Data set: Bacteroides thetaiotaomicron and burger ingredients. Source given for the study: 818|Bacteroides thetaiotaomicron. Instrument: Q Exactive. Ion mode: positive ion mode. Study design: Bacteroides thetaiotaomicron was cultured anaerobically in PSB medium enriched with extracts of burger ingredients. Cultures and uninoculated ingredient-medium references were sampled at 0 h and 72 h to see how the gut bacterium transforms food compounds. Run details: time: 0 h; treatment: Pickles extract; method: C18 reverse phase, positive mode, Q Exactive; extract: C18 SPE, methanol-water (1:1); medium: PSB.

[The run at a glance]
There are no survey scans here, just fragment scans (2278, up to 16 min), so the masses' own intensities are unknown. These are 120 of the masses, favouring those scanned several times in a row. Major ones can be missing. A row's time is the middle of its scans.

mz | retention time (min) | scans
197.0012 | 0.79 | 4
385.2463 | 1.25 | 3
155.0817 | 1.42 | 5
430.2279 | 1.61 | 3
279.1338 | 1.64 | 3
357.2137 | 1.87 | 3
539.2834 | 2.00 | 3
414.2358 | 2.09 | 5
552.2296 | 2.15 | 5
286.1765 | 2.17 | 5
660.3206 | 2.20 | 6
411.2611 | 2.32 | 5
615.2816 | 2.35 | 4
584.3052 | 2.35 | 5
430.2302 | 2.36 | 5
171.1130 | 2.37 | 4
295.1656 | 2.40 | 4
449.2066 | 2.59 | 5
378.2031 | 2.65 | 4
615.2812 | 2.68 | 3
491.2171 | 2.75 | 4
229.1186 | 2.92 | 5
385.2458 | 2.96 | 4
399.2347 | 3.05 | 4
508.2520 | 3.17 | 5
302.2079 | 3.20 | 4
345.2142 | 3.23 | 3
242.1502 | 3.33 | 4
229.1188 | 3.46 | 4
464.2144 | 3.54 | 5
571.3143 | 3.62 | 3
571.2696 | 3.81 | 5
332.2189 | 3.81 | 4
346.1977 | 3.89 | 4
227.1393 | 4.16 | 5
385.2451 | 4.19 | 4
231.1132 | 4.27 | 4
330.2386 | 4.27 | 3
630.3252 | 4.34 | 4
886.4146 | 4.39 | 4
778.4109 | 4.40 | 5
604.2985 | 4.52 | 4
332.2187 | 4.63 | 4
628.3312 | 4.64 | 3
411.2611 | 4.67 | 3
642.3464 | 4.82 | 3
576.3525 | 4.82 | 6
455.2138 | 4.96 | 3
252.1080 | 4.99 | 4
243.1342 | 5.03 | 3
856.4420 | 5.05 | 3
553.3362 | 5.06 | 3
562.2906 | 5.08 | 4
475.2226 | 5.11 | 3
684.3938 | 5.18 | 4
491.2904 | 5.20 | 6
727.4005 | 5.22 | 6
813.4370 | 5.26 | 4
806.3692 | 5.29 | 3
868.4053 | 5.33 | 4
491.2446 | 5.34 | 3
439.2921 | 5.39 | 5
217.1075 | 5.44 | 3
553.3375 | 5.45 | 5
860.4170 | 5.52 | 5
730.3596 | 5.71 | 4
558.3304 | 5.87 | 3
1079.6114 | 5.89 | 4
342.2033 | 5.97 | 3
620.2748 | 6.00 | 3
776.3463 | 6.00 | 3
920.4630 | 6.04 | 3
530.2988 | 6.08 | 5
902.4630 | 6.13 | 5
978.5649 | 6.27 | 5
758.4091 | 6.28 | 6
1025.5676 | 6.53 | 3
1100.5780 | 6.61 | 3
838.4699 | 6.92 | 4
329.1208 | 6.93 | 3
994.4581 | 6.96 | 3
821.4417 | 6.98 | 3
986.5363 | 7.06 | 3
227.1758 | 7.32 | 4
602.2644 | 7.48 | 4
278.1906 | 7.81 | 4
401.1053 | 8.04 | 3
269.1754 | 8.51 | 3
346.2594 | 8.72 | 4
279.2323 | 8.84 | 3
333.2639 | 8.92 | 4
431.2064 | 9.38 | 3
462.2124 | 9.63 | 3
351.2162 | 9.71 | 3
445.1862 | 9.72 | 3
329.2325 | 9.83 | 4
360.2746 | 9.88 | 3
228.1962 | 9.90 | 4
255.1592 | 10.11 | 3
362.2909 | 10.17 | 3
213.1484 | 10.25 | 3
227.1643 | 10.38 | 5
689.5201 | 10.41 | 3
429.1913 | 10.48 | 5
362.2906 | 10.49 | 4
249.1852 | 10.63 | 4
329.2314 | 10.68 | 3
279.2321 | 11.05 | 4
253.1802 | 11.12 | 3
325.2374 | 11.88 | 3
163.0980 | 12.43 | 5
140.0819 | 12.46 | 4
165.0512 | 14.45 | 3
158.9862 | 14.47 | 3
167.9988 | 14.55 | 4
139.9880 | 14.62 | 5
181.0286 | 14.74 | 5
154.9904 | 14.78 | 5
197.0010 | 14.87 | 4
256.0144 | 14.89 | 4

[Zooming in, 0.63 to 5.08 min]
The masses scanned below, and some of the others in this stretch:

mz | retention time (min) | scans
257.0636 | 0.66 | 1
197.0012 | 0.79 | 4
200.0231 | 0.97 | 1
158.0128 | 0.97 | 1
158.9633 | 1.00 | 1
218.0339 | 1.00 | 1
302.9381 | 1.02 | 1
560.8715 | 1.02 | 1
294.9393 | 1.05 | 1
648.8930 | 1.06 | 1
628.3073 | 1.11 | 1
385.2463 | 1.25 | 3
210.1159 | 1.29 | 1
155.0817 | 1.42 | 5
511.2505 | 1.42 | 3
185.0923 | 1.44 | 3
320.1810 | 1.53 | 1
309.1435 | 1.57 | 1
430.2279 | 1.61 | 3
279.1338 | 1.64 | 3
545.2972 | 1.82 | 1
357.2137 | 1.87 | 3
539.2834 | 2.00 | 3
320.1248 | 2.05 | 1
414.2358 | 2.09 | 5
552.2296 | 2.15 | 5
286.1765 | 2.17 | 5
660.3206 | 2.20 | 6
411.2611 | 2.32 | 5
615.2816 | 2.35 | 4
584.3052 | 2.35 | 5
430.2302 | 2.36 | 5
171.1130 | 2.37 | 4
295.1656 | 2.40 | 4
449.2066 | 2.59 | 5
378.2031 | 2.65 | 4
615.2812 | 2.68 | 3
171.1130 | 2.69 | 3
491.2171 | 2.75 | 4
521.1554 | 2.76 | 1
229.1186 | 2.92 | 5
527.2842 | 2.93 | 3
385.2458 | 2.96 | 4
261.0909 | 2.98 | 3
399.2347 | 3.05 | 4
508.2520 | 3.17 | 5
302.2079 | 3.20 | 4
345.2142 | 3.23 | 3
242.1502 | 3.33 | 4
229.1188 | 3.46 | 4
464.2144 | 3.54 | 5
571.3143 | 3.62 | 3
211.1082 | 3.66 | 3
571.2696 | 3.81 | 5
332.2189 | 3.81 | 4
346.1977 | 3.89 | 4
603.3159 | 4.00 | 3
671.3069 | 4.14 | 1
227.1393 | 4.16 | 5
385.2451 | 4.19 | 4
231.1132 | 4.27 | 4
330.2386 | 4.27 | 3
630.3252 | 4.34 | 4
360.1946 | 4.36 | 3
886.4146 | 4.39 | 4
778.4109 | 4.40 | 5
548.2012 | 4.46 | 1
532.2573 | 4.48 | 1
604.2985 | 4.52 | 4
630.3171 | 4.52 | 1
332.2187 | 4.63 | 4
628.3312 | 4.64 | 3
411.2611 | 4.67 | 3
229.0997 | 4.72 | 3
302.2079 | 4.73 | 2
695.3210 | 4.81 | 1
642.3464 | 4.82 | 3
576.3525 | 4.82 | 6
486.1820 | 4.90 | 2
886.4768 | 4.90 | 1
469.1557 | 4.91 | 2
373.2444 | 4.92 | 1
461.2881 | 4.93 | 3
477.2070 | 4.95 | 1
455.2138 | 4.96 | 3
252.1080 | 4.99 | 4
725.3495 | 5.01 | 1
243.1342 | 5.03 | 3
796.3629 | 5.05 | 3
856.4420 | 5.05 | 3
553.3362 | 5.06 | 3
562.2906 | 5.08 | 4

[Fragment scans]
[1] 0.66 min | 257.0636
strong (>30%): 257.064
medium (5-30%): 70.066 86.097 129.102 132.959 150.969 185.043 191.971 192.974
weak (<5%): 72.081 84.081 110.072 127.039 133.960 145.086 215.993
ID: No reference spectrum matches. Formula: undetermined. Small ions: 145.086 C7H13O3+, 110.072 C5H8N3+, 70.066 C4H8N+.

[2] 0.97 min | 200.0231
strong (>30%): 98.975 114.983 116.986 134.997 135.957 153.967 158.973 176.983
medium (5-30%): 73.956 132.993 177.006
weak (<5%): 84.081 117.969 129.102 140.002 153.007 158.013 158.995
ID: Likely inorganic or metal-containing ion.

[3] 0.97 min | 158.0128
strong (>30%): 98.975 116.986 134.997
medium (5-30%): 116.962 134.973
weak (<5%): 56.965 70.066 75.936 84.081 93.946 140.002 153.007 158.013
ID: Reads as calcium adduct ion (CaC4H8NO3+).

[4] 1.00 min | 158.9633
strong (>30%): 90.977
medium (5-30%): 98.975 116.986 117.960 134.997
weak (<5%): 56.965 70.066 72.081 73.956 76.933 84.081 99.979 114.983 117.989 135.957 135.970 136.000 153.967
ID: Likely salt cluster ion.

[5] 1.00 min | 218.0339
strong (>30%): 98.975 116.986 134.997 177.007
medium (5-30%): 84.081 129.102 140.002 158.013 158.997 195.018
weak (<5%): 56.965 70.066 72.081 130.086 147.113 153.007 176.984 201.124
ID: Likely inorganic or metal-containing ion.

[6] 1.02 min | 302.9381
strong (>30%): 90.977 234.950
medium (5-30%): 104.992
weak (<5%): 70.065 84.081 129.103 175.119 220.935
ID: Likely inorganic or metal-containing ion.

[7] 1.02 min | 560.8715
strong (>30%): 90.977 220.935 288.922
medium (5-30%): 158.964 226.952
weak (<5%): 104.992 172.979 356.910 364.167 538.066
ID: Likely inorganic or metal-containing ion.

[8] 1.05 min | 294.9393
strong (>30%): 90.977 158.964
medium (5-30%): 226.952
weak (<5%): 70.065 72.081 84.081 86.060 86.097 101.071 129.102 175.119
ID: Likely salt cluster ion.

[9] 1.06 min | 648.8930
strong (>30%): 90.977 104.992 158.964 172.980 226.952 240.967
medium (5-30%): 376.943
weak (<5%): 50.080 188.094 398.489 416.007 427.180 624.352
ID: Likely inorganic or metal-containing ion.

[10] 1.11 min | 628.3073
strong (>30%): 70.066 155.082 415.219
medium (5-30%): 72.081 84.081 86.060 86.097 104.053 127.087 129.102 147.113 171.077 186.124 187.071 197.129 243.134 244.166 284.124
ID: Ion formula probably C25H42N9O10+. A better scan would help confirm this.
Peak formulas, by exact mass:
- m/z 284.124 C12H18N3O5+
- m/z 244.166 C11H22N3O3+
- m/z 243.134 C11H19N2O4+
- m/z 197.129 C10H17N2O2+
- m/z 187.071 C7H11N2O4+
- m/z 186.124 C8H16N3O2+
- m/z 171.077 C7H11N2O3+
- m/z 155.082 C7H11N2O2+
- m/z 147.113 C6H15N2O2+
- m/z 129.102 C6H13N2O+
- m/z 127.087 C6H11N2O+
- m/z 86.097 C5H12N+
- m/z 86.060 C4H8NO+
- m/z 84.081 C5H10N+
- m/z 72.081 C4H10N+
- m/z 70.066 C4H8N+

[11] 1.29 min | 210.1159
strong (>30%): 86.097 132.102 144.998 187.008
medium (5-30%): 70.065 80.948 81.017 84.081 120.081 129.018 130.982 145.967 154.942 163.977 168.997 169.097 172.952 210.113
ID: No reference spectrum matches. Formula: undetermined. Small ions: 132.102 C6H14NO2+, 86.097 C5H12N+.

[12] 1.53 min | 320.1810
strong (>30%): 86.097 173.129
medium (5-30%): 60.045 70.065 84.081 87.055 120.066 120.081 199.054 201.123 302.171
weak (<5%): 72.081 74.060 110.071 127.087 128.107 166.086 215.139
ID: C13H26N3O6+; most likely C13H25N3O6 as [M+H]+. No structure assigned.
Peak formulas, by exact mass:
- m/z 302.171 C13H24N3O5+
- m/z 215.139 C10H19N2O3+
- m/z 201.123 C9H17N2O3+
- m/z 173.129 C8H17N2O2+
- m/z 166.086 C9H12NO2+
- m/z 128.107 C7H14NO+
- m/z 127.087 C6H11N2O+
- m/z 120.081 C8H10N+
- m/z 120.066 C4H10NO3+
- m/z 110.071 C5H8N3+
- m/z 87.055 C3H7N2O+
- m/z 86.097 C5H12N+
- m/z 84.081 C5H10N+
- m/z 72.081 C4H10N+
- m/z 70.065 C4H8N+
- m/z 60.045 C2H6NO+

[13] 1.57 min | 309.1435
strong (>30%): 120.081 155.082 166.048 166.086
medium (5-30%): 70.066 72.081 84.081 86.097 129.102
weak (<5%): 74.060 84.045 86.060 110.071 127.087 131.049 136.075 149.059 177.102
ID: C15H21N2O5+; most likely C15H20N2O5 as [M+H]+. No structure assigned.
Peak formulas, by exact mass:
- m/z 166.086 C9H12NO2+
- m/z 155.082 C7H11N2O2+
- m/z 129.102 C6H13N2O+
- m/z 120.081 C8H10N+
- m/z 86.097 C5H12N+
- m/z 84.081 C5H10N+
- m/z 84.045 C4H6NO+
- m/z 72.081 C4H10N+
- m/z 70.066 C4H8N+

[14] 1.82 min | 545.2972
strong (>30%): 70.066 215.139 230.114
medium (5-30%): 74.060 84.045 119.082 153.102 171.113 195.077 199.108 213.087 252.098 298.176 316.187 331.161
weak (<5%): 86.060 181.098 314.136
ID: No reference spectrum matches. Tentative formulas, best first: C28H41N4O7+, score 0.60. Top candidate: [M+H]+ of C28H40N4O7. Under C28H41N4O7+: peaks explained: 331.161 C13H23N4O6+, 316.187 C14H26N3O5+, 314.136 C13H20N3O6+, 298.176 C14H24N3O4+, 252.098 C11H14N3O4+, 230.114 C9H16N3O4+, 215.139 C10H19N2O3+, 213.087 C9H13N2O4+, 199.108 C9H15N2O3+, 195.077 C9H11N2O3+, 181.098 C9H13N2O2+, 171.113 C8H15N2O2+, 153.102 C8H13N2O+, 119.082 C4H11N2O2+, 86.060 C4H8NO+, 84.045 C4H6NO+, 74.060 C3H8NO+, 70.066 C4H8N+.

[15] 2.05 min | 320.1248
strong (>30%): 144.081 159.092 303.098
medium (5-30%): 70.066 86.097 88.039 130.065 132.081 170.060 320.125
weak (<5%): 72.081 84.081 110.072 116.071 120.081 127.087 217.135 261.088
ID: [M+H]+ of C15H17N3O5; probably Tryptophyl-Aspartate, NC(Cc1c[nH]c2ccccc12)C(=O)NC(CC(=O)O)C(=O)O or a near isomer. Class: Carboxylic acids and derivatives.
Peak formulas, by exact mass:
- m/z 320.125 C15H18N3O5+ (precursor)
- m/z 303.098 C15H15N2O5+
- m/z 170.060 C11H8NO+
- m/z 159.092 C10H11N2+
- m/z 144.081 C10H10N+
- m/z 132.081 C9H10N+
- m/z 130.065 C9H8N+
- m/z 88.039 C3H6NO2+
- m/z 86.097 C5H12N+
- m/z 84.081 C5H10N+
- m/z 70.066 C4H8N+

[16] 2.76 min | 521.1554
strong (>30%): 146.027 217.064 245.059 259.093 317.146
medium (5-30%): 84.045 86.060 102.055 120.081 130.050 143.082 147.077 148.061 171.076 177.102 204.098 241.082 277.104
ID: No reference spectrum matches. Formula: undetermined. Small ions: 171.076 C7H11N2O3+, 148.061 C5H10NO4+, 147.077 C5H11N2O3+, 143.082 C6H11N2O2+, 130.050 C5H8NO3+, 120.081 C8H10N+, 102.055 C4H8NO2+, 86.060 C4H8NO+, 84.045 C4H6NO+.

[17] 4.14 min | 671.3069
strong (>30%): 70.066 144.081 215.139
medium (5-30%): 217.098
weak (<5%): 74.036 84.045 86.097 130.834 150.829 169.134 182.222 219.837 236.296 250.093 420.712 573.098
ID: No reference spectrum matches. Formula: undetermined. Small ions: 144.081 C10H10N+, 70.066 C4H8N+.

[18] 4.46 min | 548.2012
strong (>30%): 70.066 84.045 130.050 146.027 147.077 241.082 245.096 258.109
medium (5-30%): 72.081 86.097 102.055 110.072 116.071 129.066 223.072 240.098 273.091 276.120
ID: C21H34N5O10S+; most likely C21H33N5O10S as [M+H]+. No structure assigned.
Peak formulas, by exact mass:
- m/z 276.120 C10H18N3O6+
- m/z 258.109 C10H16N3O5+
- m/z 241.082 C10H13N2O5+
- m/z 240.098 C10H14N3O4+
- m/z 223.072 C10H11N2O4+
- m/z 147.077 C5H11N2O3+
- m/z 146.027 C5H8NO2S+
- m/z 130.050 C5H8NO3+
- m/z 129.066 C5H9N2O2+
- m/z 116.071 C5H10NO2+
- m/z 110.072 C5H8N3+
- m/z 102.055 C4H8NO2+
- m/z 86.097 C5H12N+
- m/z 84.045 C4H6NO+
- m/z 72.081 C4H10N+
- m/z 70.066 C4H8N+

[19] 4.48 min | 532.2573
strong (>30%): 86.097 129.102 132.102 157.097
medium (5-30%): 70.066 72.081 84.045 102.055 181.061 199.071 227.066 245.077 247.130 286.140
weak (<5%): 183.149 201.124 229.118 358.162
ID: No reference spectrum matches. Formula: undetermined. Small ions: 157.097 C7H13N2O2+, 132.102 C6H14NO2+, 129.102 C6H13N2O+, 102.055 C4H8NO2+, 86.097 C5H12N+, 84.045 C4H6NO+, 72.081 C4H10N+, 70.066 C4H8N+.

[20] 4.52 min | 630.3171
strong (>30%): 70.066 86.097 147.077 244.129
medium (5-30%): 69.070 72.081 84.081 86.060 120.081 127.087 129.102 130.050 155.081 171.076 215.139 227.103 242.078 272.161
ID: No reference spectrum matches. Formula: undetermined. Small ions: 171.076 C7H11N2O3+, 155.081 C7H11N2O2+, 147.077 C5H11N2O3+, 130.050 C5H8NO3+, 129.102 C6H13N2O+, 127.087 C6H11N2O+, 120.081 C8H10N+, 86.097 C5H12N+, 86.060 C4H8NO+, 84.081 C5H10N+, 72.081 C4H10N+, 70.066 C4H8N+, 69.070 C5H9+.

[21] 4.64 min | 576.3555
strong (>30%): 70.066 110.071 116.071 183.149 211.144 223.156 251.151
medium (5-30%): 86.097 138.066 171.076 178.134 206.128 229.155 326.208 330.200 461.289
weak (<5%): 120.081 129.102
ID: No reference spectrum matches. Formula: undetermined. Small ions: 171.076 C7H11N2O3+, 138.066 C6H8N3O+, 116.071 C5H10NO2+, 110.071 C5H8N3+, 86.097 C5H12N+, 70.066 C4H8N+.

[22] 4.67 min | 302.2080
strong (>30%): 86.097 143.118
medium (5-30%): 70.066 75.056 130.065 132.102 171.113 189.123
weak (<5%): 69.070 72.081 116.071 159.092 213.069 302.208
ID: C14H28N3O4+; most likely C14H27N3O4 as [M+H]+. No structure assigned.
Ranked candidates for C14H27N3O4 [M+H]+:
- Gly-Ile-Ile, CCC(C)C(NC(=O)C(NC(=O)CN)C(C)CC)C(=O)O (17%)
- Gly-Leu-Ile, CCC(C)C(NC(=O)C(CC(C)C)NC(=O)CN)C(=O)O (5%)
- Gly-Ile-Leu, CCC(C)C(NC(=O)CN)C(=O)NC(CC(C)C)C(=O)O (4%)
- other (74%)
Peak formulas, by exact mass:
- m/z 302.208 C14H28N3O4+ (precursor)
- m/z 189.123 C8H17N2O3+
- m/z 171.113 C8H15N2O2+
- m/z 143.118 C7H15N2O+
- m/z 132.102 C6H14NO2+
- m/z 130.065 C9H8N+
- m/z 86.097 C5H12N+
- m/z 75.056 C2H7N2O+
- m/z 70.066 C4H8N+

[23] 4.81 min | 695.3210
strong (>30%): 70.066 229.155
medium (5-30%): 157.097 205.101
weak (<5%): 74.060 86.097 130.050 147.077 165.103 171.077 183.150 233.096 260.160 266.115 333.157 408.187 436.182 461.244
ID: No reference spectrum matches. Formula: undetermined. Small ions: 157.097 C7H13N2O2+, 70.066 C4H8N+.

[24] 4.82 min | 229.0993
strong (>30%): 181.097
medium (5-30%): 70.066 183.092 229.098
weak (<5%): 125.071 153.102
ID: C13H13N2O2+; most likely C13H12N2O2 as [M+H]+. No structure assigned.

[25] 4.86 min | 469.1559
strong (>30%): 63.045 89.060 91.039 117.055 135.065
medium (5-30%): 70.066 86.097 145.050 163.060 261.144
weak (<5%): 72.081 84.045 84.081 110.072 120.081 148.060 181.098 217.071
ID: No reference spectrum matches. Formula: undetermined. Mass differences fit C12H20O10 to 145.050. Small ions: 163.060 C6H11O5+, 145.050 C6H9O4+, 135.065 C5H11O4+, 117.055 C5H9O3+, 91.039 C3H7O3+, 89.060 C4H9O2+, 86.097 C5H12N+, 70.066 C4H8N+, 63.045 C2H7O2+.

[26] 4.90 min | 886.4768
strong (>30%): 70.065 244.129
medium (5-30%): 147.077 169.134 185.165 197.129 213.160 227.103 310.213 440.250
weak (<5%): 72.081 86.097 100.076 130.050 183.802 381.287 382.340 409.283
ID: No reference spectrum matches. Formula: undetermined. Small ions: 169.134 C9H17N2O+, 147.077 C5H11N2O3+, 70.065 C4H8N+.

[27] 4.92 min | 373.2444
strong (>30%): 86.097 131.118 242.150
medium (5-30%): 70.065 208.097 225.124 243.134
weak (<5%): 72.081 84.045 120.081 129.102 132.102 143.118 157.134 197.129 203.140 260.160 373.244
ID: Tentatively Gln-Leu-Ile, CCC(C)C(NC(=O)C(CC(C)C)NC(=O)C(N)CCC(N)=O)C(=O)O or a related isomer (C17H32N4O5, [M+H]+).
Peak formulas, by exact mass:
- m/z 373.244 C17H33N4O5+ (precursor)
- m/z 260.160 C11H22N3O4+
- m/z 243.134 C11H19N2O4+
- m/z 242.150 C11H20N3O3+
- m/z 225.124 C11H17N2O3+
- m/z 197.129 C10H17N2O2+
- m/z 132.102 C6H14NO2+
- m/z 131.118 C6H15N2O+
- m/z 86.097 C5H12N+
- m/z 70.065 C4H8N+

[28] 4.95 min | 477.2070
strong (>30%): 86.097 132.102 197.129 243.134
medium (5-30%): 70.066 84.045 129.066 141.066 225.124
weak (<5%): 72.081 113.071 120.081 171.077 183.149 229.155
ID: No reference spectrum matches. Tentative formulas, best first: C20H33N2O11+, score 0.17. Small ions: 141.066 C6H9N2O2+, 132.102 C6H14NO2+, 129.066 C5H9N2O2+, 86.097 C5H12N+, 84.045 C4H6NO+, 70.066 C4H8N+.

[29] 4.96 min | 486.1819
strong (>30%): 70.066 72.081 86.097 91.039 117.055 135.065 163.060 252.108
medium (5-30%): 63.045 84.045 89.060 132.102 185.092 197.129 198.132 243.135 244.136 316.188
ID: C18H32NO14+; most likely C9H14O7 as [2M+NH4]+. No structure assigned. This ion alone may not settle the call.
Peak formulas, by exact mass:
- m/z 252.108 C9H18NO7+
- m/z 163.060 C6H11O5+
- m/z 135.065 C5H11O4+
- m/z 132.102 C6H14NO2+
- m/z 117.055 C5H9O3+
- m/z 91.039 C3H7O3+
- m/z 89.060 C4H9O2+
- m/z 86.097 C5H12N+
- m/z 84.045 C4H6NO+
- m/z 72.081 C4H10N+
- m/z 70.066 C4H8N+
- m/z 63.045 C2H7O2+

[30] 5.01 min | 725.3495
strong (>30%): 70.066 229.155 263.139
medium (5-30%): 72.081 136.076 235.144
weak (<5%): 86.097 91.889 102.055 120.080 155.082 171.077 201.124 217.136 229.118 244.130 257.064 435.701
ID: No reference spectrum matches. Tentative formulas, best first: C35H53N2O14+, score 0.28. Small ions: 136.076 C8H10NO+, 72.081 C4H10N+, 70.066 C4H8N+.

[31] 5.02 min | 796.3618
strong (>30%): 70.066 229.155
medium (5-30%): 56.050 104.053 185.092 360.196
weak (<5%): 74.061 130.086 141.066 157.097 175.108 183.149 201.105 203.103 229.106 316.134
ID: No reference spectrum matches. Formula: undetermined. Small ions: 70.066 C4H8N+, 56.050 C3H6N+.

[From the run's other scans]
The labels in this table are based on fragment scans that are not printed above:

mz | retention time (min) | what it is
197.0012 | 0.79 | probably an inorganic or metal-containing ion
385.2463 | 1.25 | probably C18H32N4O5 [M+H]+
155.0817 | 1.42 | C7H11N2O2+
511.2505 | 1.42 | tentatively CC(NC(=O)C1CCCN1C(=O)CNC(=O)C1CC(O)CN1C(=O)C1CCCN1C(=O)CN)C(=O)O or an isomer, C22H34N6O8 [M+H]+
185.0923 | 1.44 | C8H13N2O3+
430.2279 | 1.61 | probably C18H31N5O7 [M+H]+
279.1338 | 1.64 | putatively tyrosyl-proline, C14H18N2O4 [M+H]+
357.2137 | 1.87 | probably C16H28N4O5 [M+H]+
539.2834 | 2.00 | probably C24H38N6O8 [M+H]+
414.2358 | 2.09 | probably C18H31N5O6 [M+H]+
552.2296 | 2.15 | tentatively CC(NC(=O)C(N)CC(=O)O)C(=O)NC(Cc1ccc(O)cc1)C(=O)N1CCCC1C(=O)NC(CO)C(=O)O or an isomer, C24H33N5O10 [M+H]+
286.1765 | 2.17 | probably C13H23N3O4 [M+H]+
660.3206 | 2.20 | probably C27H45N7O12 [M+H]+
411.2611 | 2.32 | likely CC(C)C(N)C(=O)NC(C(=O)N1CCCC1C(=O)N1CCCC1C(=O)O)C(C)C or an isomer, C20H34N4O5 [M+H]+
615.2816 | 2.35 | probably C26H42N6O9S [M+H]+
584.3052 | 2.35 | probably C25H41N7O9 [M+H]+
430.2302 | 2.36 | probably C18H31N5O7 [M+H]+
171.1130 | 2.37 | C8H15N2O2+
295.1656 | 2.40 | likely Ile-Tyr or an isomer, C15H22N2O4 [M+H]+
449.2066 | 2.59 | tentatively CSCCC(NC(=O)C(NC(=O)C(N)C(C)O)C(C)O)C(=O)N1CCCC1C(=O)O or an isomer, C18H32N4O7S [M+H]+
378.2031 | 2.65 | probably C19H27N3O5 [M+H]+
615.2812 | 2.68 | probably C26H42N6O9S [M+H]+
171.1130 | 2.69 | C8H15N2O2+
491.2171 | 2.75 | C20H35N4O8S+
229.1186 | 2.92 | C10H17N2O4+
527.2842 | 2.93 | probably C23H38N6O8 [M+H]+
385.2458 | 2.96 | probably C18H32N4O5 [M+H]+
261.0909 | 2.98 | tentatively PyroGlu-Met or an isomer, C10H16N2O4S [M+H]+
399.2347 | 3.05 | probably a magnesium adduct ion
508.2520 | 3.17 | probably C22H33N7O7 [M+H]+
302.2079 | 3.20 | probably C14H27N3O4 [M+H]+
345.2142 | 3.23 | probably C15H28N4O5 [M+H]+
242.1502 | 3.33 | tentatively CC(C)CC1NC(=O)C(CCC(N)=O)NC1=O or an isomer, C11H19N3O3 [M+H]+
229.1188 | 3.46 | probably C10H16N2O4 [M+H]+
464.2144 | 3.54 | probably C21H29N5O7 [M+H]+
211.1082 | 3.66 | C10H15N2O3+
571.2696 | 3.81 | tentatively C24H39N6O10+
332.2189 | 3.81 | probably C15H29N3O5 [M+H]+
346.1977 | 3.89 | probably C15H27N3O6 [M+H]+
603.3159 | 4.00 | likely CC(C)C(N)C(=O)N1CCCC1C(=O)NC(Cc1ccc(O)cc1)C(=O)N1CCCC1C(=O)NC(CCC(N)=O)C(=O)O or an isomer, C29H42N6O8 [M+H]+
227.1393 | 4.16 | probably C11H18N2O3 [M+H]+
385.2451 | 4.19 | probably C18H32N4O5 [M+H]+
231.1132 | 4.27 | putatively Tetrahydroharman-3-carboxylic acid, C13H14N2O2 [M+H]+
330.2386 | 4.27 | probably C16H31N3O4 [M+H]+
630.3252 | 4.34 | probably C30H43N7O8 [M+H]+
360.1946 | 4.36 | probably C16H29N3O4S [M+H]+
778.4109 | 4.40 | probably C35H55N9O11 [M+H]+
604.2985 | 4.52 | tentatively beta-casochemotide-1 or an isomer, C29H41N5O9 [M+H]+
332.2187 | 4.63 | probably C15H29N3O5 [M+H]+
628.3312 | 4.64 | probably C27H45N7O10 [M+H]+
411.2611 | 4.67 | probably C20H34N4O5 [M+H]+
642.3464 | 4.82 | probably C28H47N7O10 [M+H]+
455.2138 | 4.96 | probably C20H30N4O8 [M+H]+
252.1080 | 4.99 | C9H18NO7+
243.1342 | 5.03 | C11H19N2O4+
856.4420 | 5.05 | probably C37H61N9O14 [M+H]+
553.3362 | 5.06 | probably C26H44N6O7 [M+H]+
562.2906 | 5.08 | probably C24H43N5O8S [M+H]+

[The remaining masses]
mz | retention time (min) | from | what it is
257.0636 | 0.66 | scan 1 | unlabelled
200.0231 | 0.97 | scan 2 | probably an inorganic or metal-containing ion
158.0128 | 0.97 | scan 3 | probably a calcium adduct ion
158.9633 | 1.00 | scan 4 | probably a salt cluster ion
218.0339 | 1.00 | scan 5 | probably an inorganic or metal-containing ion
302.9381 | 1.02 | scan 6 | probably an inorganic or metal-containing ion
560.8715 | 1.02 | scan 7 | probably an inorganic or metal-containing ion
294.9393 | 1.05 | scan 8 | probably a salt cluster ion
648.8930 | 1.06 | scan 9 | probably an inorganic or metal-containing ion
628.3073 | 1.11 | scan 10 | tentatively C25H42N9O10+
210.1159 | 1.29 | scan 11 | unlabelled
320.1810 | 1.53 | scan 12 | probably C13H25N3O6 [M+H]+
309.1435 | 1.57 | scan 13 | probably C15H20N2O5 [M+H]+
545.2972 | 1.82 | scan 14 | unlabelled
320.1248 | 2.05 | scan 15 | likely Tryptophyl-Aspartate or an isomer, C15H17N3O5 [M+H]+
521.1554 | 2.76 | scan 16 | unlabelled
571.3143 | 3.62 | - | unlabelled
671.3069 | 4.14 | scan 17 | unlabelled
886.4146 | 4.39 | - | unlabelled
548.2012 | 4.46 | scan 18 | probably C21H33N5O10S [M+H]+
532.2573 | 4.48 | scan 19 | unlabelled
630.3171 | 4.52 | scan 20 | unlabelled
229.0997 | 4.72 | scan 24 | probably C13H12N2O2 [M+H]+
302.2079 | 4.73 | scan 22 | probably C14H27N3O4 [M+H]+
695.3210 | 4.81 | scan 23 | unlabelled
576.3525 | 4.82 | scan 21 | unlabelled
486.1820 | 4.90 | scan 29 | probably C9H14O7 [2M+NH4]+
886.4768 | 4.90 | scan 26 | unlabelled
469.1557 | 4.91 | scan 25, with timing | probably [2M+H]+ of the molecule that gives 486.1820 (C9H14O7)
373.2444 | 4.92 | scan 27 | tentatively Gln-Leu-Ile or an isomer, C17H32N4O5 [M+H]+
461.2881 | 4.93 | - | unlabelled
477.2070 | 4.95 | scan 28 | unlabelled
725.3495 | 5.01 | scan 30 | unlabelled
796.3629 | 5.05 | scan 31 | unlabelled

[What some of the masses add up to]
- At 4.90 min, 2 masses probably come from one molecule, C9H14O7: 486.1820 [2M+NH4]+ and 469.1557 [2M+H]+.